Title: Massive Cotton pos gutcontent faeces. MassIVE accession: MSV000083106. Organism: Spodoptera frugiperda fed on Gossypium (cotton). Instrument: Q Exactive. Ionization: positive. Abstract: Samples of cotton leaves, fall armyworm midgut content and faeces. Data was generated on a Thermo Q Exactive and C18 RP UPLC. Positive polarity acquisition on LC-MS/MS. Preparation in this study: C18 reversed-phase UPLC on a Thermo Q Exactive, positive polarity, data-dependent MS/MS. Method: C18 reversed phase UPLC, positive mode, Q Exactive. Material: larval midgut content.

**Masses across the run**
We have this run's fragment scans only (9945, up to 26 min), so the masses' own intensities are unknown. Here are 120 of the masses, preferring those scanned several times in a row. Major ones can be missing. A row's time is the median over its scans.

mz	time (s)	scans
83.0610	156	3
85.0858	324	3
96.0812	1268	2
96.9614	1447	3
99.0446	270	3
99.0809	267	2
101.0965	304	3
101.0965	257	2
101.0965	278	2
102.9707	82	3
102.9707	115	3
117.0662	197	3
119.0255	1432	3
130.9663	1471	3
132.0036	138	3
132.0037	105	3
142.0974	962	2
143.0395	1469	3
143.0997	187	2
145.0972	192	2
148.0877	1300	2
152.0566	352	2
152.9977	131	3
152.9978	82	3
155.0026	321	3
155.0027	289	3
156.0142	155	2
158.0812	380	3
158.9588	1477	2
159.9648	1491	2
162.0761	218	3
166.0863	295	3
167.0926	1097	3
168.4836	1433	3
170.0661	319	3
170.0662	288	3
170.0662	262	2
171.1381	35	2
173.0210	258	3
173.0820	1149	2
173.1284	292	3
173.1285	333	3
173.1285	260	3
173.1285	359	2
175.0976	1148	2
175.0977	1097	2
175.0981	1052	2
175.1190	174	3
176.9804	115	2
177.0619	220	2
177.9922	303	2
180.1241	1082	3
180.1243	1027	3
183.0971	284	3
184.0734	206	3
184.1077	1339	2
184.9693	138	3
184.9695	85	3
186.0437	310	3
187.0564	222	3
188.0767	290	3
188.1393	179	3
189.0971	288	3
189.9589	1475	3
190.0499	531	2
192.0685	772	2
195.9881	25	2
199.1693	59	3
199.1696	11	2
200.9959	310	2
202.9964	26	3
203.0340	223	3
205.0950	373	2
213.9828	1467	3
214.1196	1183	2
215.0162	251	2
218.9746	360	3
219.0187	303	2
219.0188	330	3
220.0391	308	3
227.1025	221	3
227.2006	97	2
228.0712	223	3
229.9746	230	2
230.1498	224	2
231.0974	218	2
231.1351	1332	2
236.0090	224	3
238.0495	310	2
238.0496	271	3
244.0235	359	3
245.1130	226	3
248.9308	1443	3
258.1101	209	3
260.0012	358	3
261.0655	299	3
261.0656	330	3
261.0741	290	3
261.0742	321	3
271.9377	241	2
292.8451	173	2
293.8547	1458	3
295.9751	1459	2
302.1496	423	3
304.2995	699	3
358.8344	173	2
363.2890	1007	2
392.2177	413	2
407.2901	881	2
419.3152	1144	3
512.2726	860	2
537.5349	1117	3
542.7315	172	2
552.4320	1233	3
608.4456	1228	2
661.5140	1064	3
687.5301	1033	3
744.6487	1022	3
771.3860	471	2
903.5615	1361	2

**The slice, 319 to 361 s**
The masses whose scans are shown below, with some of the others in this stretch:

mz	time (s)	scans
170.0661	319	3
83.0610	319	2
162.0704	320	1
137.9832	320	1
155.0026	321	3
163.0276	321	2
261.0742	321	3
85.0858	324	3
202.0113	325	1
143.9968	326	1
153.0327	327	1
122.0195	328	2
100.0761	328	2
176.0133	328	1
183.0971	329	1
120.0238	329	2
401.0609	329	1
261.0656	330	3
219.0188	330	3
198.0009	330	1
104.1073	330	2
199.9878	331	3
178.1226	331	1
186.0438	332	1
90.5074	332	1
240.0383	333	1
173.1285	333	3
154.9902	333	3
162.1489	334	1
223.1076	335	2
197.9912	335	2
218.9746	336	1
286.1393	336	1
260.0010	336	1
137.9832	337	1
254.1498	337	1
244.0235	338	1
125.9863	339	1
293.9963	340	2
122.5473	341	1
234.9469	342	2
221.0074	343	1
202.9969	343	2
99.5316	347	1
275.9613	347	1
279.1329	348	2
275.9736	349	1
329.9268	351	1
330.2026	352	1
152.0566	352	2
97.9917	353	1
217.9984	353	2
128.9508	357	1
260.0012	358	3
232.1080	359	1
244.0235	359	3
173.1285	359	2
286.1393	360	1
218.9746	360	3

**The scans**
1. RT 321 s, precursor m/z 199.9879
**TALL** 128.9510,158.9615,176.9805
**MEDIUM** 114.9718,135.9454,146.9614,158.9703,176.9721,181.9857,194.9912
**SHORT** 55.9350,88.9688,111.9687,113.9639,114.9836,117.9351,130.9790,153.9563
Reads as inorganic or metal-containing ion.

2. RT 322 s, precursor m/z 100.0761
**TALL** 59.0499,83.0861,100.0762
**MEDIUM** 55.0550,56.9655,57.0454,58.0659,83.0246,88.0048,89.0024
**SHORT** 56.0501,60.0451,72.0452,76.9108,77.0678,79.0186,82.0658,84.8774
Best ion formula, uncertain: C5H10NO+. Possibly formed in the source.

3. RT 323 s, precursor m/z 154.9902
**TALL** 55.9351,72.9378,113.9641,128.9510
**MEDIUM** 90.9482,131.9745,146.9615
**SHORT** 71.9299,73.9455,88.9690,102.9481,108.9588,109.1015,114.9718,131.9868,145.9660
Reads as inorganic or metal-containing ion.

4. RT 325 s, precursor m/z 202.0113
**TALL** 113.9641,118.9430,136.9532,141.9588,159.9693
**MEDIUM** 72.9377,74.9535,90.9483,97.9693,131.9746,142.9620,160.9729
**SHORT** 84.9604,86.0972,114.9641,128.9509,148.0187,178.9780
Reads as inorganic or metal-containing ion.

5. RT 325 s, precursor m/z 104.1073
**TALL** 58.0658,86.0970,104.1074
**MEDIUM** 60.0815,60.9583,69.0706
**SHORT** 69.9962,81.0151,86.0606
Best ion formula, uncertain: C5H14NO+.
Annotated peaks: 104.1074 = C5H14NO+ (precursor); 86.0970 = C5H12N+ loss of H2O; 69.0706 = C5H9+ loss of H2O + NH3; 60.0815 = C3H10N+ loss of C2H4O; 58.0658 = C3H8N+ loss of C2H6O

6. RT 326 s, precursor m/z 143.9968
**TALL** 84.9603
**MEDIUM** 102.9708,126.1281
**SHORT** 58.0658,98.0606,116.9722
Reads as inorganic or metal-containing ion.

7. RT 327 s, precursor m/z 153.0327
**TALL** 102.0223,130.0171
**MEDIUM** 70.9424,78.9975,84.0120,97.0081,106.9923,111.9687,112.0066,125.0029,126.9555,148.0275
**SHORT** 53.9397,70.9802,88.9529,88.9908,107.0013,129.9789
Reads as magnesium adduct ion (MgC5H9N2S+).

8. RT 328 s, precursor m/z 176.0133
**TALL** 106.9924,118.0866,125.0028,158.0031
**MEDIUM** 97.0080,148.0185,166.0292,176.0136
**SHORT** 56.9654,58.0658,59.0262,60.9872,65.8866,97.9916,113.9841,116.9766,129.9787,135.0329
Mass differences fit H2O to 158.0031, CO to 148.0185.

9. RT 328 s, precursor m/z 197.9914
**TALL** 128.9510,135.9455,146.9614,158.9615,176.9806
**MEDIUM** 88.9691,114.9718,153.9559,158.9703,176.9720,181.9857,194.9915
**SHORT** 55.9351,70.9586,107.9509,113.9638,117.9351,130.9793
Reads as inorganic or metal-containing ion.

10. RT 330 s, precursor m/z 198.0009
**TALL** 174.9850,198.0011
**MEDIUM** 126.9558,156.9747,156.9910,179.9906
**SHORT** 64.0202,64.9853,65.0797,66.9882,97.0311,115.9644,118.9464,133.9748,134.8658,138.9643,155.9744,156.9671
Reads as inorganic or metal-containing ion.

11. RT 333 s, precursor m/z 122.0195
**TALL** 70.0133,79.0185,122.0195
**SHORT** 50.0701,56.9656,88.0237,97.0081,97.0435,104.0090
Mass differences fit H2O to 104.0090.

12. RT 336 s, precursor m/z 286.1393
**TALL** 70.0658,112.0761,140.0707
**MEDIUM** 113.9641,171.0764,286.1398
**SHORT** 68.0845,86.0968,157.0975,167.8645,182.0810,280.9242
C12H20N3O5+; most likely C12H19N3O5 as [M+H]+. No structure assigned.
Annotated peaks: 286.1398 = C12H20N3O5+ (precursor); 182.0810 = C9H12NO3+; 171.0764 = C7H11N2O3+; 157.0975 = C7H13N2O2+; 140.0707 = C7H10NO2+; 112.0761 = C6H10NO+; 86.0968 = C5H12N+; 70.0658 = C4H8N+
Chance of each structure for C12H19N3O5 [M+H]+: CC(=O)N1CCCC1C(=O)NC(CCC(N)=O)C(=O)O (in silico) (0.15); not listed (0.85)

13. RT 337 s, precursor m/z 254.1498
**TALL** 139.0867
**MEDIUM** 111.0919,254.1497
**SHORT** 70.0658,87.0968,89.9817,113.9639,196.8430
Best ion formula, uncertain: C12H20N3O3+.
Annotated peaks: 254.1497 = C12H20N3O3+ (precursor); 139.0867 = C7H11N2O+; 111.0919 = C6H11N2+; 70.0658 = C4H8N+

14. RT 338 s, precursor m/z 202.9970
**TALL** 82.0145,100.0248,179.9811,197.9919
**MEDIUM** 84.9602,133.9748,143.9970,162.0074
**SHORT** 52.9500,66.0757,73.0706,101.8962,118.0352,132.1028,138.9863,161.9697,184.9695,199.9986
Reads as magnesium adduct ion (MgC4H7N2O4S+).

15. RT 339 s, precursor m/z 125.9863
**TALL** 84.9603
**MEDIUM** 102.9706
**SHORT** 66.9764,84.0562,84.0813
Reads as inorganic or metal-containing ion.

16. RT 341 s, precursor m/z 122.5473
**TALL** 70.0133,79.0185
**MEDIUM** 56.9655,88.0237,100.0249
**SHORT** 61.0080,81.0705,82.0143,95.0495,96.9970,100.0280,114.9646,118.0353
Unknown.

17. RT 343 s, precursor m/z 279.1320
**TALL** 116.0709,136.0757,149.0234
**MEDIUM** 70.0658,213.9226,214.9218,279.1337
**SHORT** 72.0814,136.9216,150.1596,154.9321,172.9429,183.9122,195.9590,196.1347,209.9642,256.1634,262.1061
C14H19N2O4+; most likely C14H18N2O4 as [M+H]+. No structure assigned. Class: Carboxylic acids and derivatives.
Annotated peaks: 279.1337 = C14H19N2O4+ (precursor); 196.1347 = C11H18NO2+ loss of C3HNO2; 149.0234 = C8H5O3+; 136.0757 = C8H10NO+; 116.0709 = C5H10NO2+; 72.0814 = C4H10N+; 70.0658 = C4H8N+

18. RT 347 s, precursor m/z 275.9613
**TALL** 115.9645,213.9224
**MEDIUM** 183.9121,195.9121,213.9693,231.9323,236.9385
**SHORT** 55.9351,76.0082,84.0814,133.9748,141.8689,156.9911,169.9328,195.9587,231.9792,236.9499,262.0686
Reads as inorganic or metal-containing ion.

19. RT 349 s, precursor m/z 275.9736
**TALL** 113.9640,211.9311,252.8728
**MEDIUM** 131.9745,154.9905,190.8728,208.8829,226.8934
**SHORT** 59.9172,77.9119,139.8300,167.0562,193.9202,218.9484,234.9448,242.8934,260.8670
Reads as inorganic or metal-containing ion.

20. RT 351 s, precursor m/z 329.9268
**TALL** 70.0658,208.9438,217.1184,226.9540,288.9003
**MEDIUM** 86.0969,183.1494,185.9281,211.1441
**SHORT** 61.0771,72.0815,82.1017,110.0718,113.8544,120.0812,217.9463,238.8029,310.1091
Fragments with one fitting formula: 120.0812 C8H10N+, 110.0718 C5H8N3+, 86.0969 C5H12N+, 72.0815 C4H10N+, 70.0658 C4H8N+. Commonly read as 86.0969 (leucine or isoleucine immonium), 70.0658 (proline immonium), though other structures fit.

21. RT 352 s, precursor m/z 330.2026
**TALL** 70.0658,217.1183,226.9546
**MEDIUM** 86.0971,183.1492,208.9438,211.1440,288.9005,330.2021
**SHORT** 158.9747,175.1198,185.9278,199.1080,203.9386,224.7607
Tentatively Ile-Pro-Thr, CCC(C)C(N)C(=O)N1CCCC1C(=O)NC(C(=O)O)C(C)O or a related isomer (C15H27N3O5, [M+H]+). Class: Carboxylic acids and derivatives.
Annotated peaks: 330.2021 = C15H28N3O5+ (precursor); 217.1183 = C9H17N2O4+; 211.1440 = C11H19N2O2+; 199.1080 = C9H15N2O3+; 183.1492 = C10H19N2O+; 86.0971 = C5H12N+; 70.0658 = C4H8N+
Chance of each structure for C15H27N3O5 [M+H]+: Ile-Pro-Thr, CCC(C)C(N)C(=O)N1CCCC1C(=O)NC(C(=O)O)C(C)O (0.48); Leu-Pro-Thr, CC(C)CC(N)C(=O)N1CCCC1C(=O)NC(C(=O)O)C(C)O (0.12); not listed (0.40)

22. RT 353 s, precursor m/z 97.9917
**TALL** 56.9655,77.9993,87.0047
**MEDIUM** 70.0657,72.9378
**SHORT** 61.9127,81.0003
Reads as magnesium adduct ion (MgC2H4NS+).

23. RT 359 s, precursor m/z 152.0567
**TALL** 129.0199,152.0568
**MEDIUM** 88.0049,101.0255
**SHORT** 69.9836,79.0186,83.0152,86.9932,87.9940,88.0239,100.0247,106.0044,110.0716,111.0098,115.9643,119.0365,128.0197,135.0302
Composition C5H6N5O+; not identified further.

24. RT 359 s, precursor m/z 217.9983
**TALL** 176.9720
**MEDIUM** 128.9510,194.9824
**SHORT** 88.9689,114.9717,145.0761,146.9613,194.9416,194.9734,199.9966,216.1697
Reads as inorganic or metal-containing ion.

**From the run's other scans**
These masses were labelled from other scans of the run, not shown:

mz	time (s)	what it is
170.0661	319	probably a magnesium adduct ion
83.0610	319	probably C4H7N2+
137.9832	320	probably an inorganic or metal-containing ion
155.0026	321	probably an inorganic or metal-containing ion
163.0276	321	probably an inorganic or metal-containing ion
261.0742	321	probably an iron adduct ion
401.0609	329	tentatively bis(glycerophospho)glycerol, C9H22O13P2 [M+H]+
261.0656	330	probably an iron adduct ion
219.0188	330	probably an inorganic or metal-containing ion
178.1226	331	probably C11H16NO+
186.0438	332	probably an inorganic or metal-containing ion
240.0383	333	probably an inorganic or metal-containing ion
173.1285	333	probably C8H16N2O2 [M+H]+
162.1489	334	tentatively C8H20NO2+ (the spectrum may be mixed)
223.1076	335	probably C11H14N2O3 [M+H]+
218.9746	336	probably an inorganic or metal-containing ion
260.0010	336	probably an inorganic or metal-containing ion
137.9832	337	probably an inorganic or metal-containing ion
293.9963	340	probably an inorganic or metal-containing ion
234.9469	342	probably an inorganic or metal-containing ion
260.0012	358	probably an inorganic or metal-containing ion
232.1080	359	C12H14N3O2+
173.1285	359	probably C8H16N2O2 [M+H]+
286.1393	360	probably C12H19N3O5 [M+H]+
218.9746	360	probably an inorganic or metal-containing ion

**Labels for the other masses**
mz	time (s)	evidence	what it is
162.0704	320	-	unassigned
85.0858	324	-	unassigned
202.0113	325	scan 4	probably an inorganic or metal-containing ion
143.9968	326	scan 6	probably an inorganic or metal-containing ion
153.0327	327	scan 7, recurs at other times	probably a magnesium adduct ion (perhaps background, or a peak's tail)
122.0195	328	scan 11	unassigned
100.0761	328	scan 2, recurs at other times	tentatively C5H10NO+ (perhaps background, or a peak's tail)
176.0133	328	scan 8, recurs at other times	unassigned (perhaps background, or a peak's tail)
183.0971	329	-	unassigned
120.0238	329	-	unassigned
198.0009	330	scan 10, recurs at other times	probably an inorganic or metal-containing ion (perhaps background, or a peak's tail)
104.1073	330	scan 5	tentatively C5H14NO+
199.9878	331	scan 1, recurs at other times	probably an inorganic or metal-containing ion (perhaps background, or a peak's tail)
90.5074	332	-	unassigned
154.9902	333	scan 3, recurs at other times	probably an inorganic or metal-containing ion (perhaps background, or a peak's tail)
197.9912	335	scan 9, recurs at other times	probably an inorganic or metal-containing ion (perhaps background, or a peak's tail)
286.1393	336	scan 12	probably C12H19N3O5 [M+H]+
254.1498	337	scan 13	tentatively C12H20N3O3+
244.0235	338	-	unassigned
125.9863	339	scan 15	probably an inorganic or metal-containing ion
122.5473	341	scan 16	unassigned
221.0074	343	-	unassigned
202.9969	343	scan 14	probably a magnesium adduct ion
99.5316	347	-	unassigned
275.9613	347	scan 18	probably an inorganic or metal-containing ion
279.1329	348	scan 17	probably C14H18N2O4 [M+H]+
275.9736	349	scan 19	probably an inorganic or metal-containing ion
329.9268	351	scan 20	unassigned
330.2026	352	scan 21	tentatively Ile-Pro-Thr or an isomer, C15H27N3O5 [M+H]+
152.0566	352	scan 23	probably C5H6N5O+
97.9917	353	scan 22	probably a magnesium adduct ion
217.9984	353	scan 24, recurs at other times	probably an inorganic or metal-containing ion (perhaps background, or a peak's tail)
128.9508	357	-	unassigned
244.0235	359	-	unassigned